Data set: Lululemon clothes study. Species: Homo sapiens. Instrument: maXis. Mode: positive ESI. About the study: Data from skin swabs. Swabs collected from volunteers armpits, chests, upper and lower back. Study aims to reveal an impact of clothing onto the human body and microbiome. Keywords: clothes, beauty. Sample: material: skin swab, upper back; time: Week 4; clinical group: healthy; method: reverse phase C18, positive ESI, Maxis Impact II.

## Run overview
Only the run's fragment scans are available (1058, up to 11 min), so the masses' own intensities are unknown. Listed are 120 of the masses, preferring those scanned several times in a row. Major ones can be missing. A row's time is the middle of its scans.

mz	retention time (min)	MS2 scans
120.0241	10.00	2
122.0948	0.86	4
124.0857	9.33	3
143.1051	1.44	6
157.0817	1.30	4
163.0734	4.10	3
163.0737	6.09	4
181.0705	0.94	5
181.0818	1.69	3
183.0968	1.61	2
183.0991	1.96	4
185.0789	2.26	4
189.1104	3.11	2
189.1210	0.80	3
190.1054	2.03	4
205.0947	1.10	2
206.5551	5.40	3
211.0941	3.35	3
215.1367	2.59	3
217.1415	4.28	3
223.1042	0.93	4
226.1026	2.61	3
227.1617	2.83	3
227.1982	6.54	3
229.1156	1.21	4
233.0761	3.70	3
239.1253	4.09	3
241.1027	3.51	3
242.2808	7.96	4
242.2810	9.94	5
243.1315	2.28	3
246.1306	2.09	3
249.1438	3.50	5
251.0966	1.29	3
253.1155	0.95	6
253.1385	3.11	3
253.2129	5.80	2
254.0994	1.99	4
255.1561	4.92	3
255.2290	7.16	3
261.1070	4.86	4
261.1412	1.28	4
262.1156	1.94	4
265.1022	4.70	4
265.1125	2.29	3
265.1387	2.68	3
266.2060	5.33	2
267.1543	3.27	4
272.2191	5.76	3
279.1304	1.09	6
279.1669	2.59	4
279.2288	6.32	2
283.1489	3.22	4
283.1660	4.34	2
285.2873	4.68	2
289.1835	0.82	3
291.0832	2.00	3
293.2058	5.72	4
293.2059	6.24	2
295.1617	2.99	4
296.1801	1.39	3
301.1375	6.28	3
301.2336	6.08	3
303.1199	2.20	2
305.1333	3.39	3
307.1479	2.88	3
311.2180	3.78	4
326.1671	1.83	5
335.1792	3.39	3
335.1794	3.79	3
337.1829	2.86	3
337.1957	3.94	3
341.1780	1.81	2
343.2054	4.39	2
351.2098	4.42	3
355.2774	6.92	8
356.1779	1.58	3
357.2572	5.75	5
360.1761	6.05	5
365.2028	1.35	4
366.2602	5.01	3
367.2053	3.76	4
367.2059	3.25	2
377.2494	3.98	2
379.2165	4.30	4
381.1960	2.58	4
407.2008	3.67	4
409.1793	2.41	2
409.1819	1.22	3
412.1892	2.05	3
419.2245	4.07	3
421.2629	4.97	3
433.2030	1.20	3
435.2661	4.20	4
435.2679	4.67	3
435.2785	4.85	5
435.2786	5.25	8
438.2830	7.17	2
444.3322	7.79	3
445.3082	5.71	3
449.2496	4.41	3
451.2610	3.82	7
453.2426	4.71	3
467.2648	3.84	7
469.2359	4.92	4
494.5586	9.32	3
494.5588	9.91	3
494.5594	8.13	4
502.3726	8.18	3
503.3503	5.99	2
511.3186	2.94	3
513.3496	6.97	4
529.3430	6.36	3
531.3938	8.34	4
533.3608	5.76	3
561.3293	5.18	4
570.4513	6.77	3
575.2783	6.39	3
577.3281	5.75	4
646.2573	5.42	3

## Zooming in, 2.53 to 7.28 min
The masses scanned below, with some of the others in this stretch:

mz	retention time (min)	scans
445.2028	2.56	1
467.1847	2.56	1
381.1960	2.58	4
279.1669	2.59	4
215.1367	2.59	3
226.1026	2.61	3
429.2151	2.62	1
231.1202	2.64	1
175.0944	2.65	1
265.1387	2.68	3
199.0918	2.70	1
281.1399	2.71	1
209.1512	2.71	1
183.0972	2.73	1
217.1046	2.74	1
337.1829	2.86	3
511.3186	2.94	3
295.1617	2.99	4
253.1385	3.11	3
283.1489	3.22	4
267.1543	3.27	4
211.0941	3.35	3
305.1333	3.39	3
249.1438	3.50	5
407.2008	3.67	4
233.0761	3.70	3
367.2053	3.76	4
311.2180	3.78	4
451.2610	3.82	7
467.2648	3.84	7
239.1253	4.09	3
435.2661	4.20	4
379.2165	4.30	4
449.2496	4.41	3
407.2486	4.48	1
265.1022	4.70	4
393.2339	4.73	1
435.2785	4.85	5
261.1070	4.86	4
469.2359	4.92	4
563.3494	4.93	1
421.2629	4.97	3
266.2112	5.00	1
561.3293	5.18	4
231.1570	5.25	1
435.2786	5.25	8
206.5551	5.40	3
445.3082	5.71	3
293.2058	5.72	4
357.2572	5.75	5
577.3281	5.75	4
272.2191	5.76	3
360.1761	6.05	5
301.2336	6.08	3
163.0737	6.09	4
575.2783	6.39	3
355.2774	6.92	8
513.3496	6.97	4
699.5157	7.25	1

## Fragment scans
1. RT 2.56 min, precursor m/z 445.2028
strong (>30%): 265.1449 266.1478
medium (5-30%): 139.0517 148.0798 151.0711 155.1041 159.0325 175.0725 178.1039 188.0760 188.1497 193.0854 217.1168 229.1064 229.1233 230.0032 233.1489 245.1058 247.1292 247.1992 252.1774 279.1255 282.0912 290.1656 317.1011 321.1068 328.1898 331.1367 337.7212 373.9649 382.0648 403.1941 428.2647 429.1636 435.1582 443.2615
Likely formula C21H32O10 ([M+H]+, ion C21H33O10+). This scan alone may not settle the call. Confidence 0.75.
Ranked candidates for C21H32O10 [M+H]+: dihydrophaseic acid 4-O-glucoside, CC(C=CC1(O)C2(C)COC1(C)CC(OC1OC(CO)C(O)C(O)C1O)C2)=CC(=O)O (0.25) | something else (0.75)
Annotated peaks: 193.0854 C11H13O3+ | 229.1064 C11H17O5+ | 229.1233 C15H17O2+ | 265.1449 C15H21O4+ | 279.1255 C15H19O5+ | 331.1367 C15H23O8+ | 403.1941 C19H31O9+ loss of C2H2O

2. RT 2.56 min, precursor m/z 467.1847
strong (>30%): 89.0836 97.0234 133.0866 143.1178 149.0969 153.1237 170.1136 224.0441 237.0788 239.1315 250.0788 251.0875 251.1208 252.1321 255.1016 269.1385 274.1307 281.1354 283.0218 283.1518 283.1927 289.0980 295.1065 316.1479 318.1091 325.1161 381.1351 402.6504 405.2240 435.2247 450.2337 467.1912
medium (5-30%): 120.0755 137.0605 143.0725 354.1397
Comes out with scan 1, and the two masses fit one molecule, C21H32O10, as [M+H]+ there and [M+Na]+ here. So this ion is probably C21H32NaO10+.
Annotated peaks: 133.0866 C6H13O3+ | 137.0605 C8H9O2+ | 149.0969 C10H13O+ | 153.1237 C8H18NaO+ | 283.1927 C16H27O4+ | 325.1161 C12H21O10+ | 467.1912 precursor

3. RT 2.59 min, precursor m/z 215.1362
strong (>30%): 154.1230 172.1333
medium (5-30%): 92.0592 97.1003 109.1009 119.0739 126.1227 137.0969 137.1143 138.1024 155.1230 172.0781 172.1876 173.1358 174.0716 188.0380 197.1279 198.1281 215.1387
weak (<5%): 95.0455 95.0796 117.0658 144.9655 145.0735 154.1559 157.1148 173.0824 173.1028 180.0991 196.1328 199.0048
Likely formula C10H18N2O3 ([M+H]+, ion C10H19N2O3+). This scan alone may not settle the call. Confidence 0.93.
Ranked candidates for C10H18N2O3 [M+H]+: Dethiobiotin, CC1NC(=O)NC1CCCCCC(=O)O (0.35) | 2-[1-[(carbamoylamino)methyl]cyclohexyl]acetic acid, NC(=O)NCC1(CC(=O)O)CCCCC1 (0.14) | something else (0.51)
Annotated peaks: 97.1003 C7H13+ | 109.1009 C8H13+ | 137.0969 C9H13O+ loss of CH6N2O2 | 154.1230 C9H16NO+ loss of CH3NO2 | 172.1333 C9H18NO2+ loss of HNCO | 197.1279 C10H17N2O2+ loss of H2O | 215.1387 precursor

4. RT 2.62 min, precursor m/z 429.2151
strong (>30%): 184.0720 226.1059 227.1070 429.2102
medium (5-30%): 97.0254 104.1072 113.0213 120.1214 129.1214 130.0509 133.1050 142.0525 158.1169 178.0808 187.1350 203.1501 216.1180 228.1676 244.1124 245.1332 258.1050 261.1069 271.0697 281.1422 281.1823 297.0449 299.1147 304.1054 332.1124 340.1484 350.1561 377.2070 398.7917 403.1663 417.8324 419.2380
Fragments with one fitting formula: 104.1072 C5H14NO+. Often a marker: 104.1072 (choline); isomers are possible. No formula scored well. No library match.

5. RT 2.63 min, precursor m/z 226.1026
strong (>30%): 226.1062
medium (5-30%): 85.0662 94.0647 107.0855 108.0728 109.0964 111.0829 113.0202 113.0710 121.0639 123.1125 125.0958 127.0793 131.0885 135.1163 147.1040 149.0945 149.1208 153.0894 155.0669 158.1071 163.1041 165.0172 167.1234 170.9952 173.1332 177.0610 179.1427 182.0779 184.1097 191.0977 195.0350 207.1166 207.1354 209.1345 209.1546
Composition C9H17NNaO4+; not identified further. Another ion of the same compound would help confirm this.

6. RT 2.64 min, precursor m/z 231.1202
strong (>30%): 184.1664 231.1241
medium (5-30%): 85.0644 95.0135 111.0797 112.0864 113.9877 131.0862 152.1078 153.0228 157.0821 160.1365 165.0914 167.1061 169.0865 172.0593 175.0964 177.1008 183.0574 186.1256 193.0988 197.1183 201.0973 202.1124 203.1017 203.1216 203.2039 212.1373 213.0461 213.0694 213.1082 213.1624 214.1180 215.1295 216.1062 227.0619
Best ion formula, uncertain: C11H19O5+. This scan alone may not settle the call.

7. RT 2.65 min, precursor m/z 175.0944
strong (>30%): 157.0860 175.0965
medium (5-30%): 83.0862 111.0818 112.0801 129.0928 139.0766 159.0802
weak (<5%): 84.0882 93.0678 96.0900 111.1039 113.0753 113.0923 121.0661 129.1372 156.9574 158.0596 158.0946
Tentatively Suberic acid, O=C(O)CCCCCCC(=O)O (C8H14O4, [M+H]+). Confidence 0.58.
Ranked candidates for C8H14O4 [M+H]+: Suberic acid, O=C(O)CCCCCCC(=O)O (0.58) | something else (0.42)
Annotated peaks: 83.0862 C6H11+ loss of C2H4O4 | 111.0818 C7H11O+ loss of CH2O2 + H2O | 121.0661 C8H9O+ loss of 3 H2O | 129.0928 C7H13O2+ loss of CH2O2 | 139.0766 C8H11O2+ loss of 2 H2O | 157.0860 C8H13O3+ loss of H2O | 175.0965 precursor

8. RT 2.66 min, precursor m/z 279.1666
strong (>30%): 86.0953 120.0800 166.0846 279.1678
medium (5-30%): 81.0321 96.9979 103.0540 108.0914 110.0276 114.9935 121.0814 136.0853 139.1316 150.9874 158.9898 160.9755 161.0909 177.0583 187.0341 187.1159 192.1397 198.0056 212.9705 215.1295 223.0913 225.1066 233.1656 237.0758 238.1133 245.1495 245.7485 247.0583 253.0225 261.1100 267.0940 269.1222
Composition C15H23N2O3+; not identified further. This scan alone may not settle the call.

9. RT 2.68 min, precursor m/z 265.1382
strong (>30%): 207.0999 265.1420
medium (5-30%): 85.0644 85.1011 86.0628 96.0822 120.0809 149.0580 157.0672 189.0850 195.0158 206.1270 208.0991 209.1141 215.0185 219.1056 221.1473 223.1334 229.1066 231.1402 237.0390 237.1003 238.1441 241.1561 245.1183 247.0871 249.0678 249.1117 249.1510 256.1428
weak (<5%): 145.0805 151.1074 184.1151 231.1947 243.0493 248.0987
Precursor loses CO2 to 221.1473. Fragments with one fitting formula: 96.0822 C6H10N+, 85.1011 C6H13+. No formula scored well. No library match.

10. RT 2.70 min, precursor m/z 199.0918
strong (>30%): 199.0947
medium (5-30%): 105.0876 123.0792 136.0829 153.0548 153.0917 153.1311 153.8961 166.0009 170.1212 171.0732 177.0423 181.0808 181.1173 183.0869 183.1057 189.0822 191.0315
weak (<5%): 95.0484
Composition C8H16NaO4+; not identified further. Another ion of the same compound would help confirm this.

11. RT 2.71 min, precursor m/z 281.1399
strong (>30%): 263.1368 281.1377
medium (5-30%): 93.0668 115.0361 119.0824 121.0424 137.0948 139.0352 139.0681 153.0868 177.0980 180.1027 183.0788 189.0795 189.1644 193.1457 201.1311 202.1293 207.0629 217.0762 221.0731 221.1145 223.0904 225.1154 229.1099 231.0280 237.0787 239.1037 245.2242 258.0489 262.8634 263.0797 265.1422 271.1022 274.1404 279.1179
Best ion formula, uncertain: C15H21O5+. This scan alone may not settle the call. Much of the strong signal is not assigned to this ion.

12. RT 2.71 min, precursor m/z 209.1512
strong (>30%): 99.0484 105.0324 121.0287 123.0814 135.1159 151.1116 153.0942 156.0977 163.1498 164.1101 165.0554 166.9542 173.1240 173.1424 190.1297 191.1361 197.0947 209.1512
Composition C13H21O2+; not identified further. This scan alone may not settle the call.

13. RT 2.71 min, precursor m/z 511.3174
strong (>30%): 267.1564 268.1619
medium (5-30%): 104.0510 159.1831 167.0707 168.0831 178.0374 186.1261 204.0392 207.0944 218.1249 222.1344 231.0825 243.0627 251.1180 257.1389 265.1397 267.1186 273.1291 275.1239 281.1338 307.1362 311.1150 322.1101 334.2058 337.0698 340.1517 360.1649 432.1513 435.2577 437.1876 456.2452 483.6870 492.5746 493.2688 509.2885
Best ion formula, uncertain: C26H48NaO8+. This scan alone may not settle the call. Confidence 0.86.
Annotated peaks: 167.0707 C9H11O3+ | 265.1397 C13H22NaO4+

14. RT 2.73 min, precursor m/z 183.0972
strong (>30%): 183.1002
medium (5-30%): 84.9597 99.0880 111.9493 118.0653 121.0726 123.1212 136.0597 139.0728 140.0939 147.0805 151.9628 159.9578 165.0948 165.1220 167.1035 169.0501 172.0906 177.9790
Composition C8H16NaO3+; not identified further. Another ion of the same compound would help confirm this.

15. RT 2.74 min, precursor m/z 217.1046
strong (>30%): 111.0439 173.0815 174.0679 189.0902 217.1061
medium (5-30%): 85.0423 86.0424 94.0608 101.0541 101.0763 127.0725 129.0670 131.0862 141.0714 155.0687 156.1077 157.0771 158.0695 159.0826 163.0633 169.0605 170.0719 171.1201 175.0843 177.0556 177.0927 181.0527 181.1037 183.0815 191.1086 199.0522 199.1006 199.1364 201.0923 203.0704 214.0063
Best ion formula, uncertain: C9H14N4NaO+. This scan alone may not settle the call. Much of the strong signal is not assigned to this ion.

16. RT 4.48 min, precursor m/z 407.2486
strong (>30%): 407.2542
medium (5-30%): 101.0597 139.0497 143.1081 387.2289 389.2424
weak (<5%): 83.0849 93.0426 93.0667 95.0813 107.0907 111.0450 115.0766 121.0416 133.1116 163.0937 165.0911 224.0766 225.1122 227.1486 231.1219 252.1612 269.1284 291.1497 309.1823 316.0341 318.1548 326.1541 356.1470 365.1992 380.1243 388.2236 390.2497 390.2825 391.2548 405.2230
Precursor loses C3H6 to 365.1992. Fragments with one fitting formula: 83.0849 C6H11+. No formula scored well. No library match.

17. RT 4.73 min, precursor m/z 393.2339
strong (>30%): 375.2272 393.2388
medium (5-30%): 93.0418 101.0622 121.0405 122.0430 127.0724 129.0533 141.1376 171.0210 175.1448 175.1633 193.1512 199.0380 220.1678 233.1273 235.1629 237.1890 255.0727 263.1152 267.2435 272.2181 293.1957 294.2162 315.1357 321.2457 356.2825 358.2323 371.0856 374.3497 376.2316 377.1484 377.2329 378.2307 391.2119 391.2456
Precursor loses H2O to 375.2272. Fragments with one fitting formula: 141.1376 C8H17N2+. No formula scored well. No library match.

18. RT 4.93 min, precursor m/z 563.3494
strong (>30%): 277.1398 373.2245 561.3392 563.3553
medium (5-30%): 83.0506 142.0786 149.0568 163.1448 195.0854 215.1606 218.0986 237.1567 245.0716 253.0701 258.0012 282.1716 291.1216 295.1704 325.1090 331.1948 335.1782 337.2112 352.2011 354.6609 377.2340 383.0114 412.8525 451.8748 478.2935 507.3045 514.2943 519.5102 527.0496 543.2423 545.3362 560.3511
Precursor loses H2O to 545.3362. Formula candidates: C31H51N2O5S+, score 0.18. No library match.

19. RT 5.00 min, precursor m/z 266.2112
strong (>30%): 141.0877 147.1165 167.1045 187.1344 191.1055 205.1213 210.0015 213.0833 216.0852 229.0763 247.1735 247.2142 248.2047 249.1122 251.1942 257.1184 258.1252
Best ion formula, uncertain: C14H29NNaO2+. Another ion of the same compound would help confirm this.

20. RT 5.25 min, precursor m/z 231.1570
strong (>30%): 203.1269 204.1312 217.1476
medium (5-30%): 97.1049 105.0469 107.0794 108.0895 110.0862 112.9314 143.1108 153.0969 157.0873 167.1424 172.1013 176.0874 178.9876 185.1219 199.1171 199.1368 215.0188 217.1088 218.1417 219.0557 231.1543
Composition C12H23O4+; not identified further. This scan alone may not settle the call. Much of the strong signal is not assigned to this ion.

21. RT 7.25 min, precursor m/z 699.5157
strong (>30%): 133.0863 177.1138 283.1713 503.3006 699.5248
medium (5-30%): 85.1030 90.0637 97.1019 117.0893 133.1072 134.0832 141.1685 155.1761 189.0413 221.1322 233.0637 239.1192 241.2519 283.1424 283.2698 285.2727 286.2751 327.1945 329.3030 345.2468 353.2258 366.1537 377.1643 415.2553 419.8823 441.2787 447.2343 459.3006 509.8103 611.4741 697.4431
Best ion formula, uncertain: C36H75O12+. This scan alone may not settle the call. Confidence 0.69.
Ranked candidates for C36H74O12 [M+H]+: CCCCCCCCCCCCCCOCCOCCOCCOCCOCCOCCOCCOCCOCCOCCOCCO (0.13) | something else (0.87)
Annotated peaks: 85.1030 C6H13+ | 97.1019 C7H13+ | 117.0893 C6H13O2+ | 133.0863 C6H13O3+ | 177.1138 C8H17O4+ | 189.0413 C7H9O6+ | 221.1322 C17H17+ | 233.0637 C9H13O7+ | 241.2519 C16H33O+ | 283.1713 C19H23O2+ | 327.1945 C21H27O3+ | 329.3030 C20H41O3+ | 377.1643 C13H29O12+ | 415.2553 C18H39O10+ | 503.3006 C22H47O12+ | 611.4741 C32H67O10+ loss of C4H8O2 | 699.5248 precursor

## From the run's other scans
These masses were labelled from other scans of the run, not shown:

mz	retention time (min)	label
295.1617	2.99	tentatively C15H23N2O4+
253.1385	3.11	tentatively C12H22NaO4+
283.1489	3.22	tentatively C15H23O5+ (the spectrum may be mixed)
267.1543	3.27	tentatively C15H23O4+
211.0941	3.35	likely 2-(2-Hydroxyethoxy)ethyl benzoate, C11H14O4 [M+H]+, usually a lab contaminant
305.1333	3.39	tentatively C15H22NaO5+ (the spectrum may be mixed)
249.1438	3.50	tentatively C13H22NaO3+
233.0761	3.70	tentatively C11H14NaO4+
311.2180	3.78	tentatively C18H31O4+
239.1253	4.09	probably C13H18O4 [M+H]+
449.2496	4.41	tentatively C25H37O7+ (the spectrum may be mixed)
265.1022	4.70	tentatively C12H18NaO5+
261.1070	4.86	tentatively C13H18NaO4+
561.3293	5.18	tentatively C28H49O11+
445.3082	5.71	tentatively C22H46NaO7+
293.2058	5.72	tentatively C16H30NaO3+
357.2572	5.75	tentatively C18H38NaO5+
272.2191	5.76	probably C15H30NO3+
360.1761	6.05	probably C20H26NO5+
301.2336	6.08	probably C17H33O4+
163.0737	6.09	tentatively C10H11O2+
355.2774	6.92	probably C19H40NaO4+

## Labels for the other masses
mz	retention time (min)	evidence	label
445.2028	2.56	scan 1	probably C21H32O10 [M+H]+
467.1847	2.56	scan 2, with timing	probably [M+Na]+ of the molecule that gives 445.2028 (C21H32O10)
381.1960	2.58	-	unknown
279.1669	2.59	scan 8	probably C15H23N2O3+
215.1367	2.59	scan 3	probably C10H18N2O3 [M+H]+
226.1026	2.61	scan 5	probably C9H17NNaO4+
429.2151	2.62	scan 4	unknown
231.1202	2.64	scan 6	tentatively C11H19O5+
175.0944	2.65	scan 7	tentatively Suberic acid, C8H14O4 [M+H]+
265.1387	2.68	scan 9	unknown
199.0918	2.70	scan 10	probably C8H16NaO4+
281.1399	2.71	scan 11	tentatively C15H21O5+ (the spectrum may be mixed)
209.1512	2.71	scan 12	probably C13H21O2+
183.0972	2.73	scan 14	probably C8H16NaO3+
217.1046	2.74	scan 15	tentatively C9H14N4NaO+ (the spectrum may be mixed)
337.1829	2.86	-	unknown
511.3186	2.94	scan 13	tentatively C26H48NaO8+
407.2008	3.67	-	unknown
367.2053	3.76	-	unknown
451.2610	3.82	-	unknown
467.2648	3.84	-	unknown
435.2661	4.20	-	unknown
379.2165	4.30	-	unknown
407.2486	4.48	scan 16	unknown
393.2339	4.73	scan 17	unknown
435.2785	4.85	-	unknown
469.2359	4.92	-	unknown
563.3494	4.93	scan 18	unknown
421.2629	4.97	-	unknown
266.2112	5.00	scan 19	tentatively C14H29NNaO2+
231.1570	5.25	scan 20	probably C12H23O4+ (the spectrum may be mixed)
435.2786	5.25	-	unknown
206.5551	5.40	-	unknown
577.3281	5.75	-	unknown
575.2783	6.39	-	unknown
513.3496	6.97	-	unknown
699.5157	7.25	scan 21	tentatively C36H75O12+

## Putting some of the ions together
- At 2.56 min, 2 masses probably come from one molecule, C21H32O10: 445.2028 [M+H]+ and 467.1847 [M+Na]+.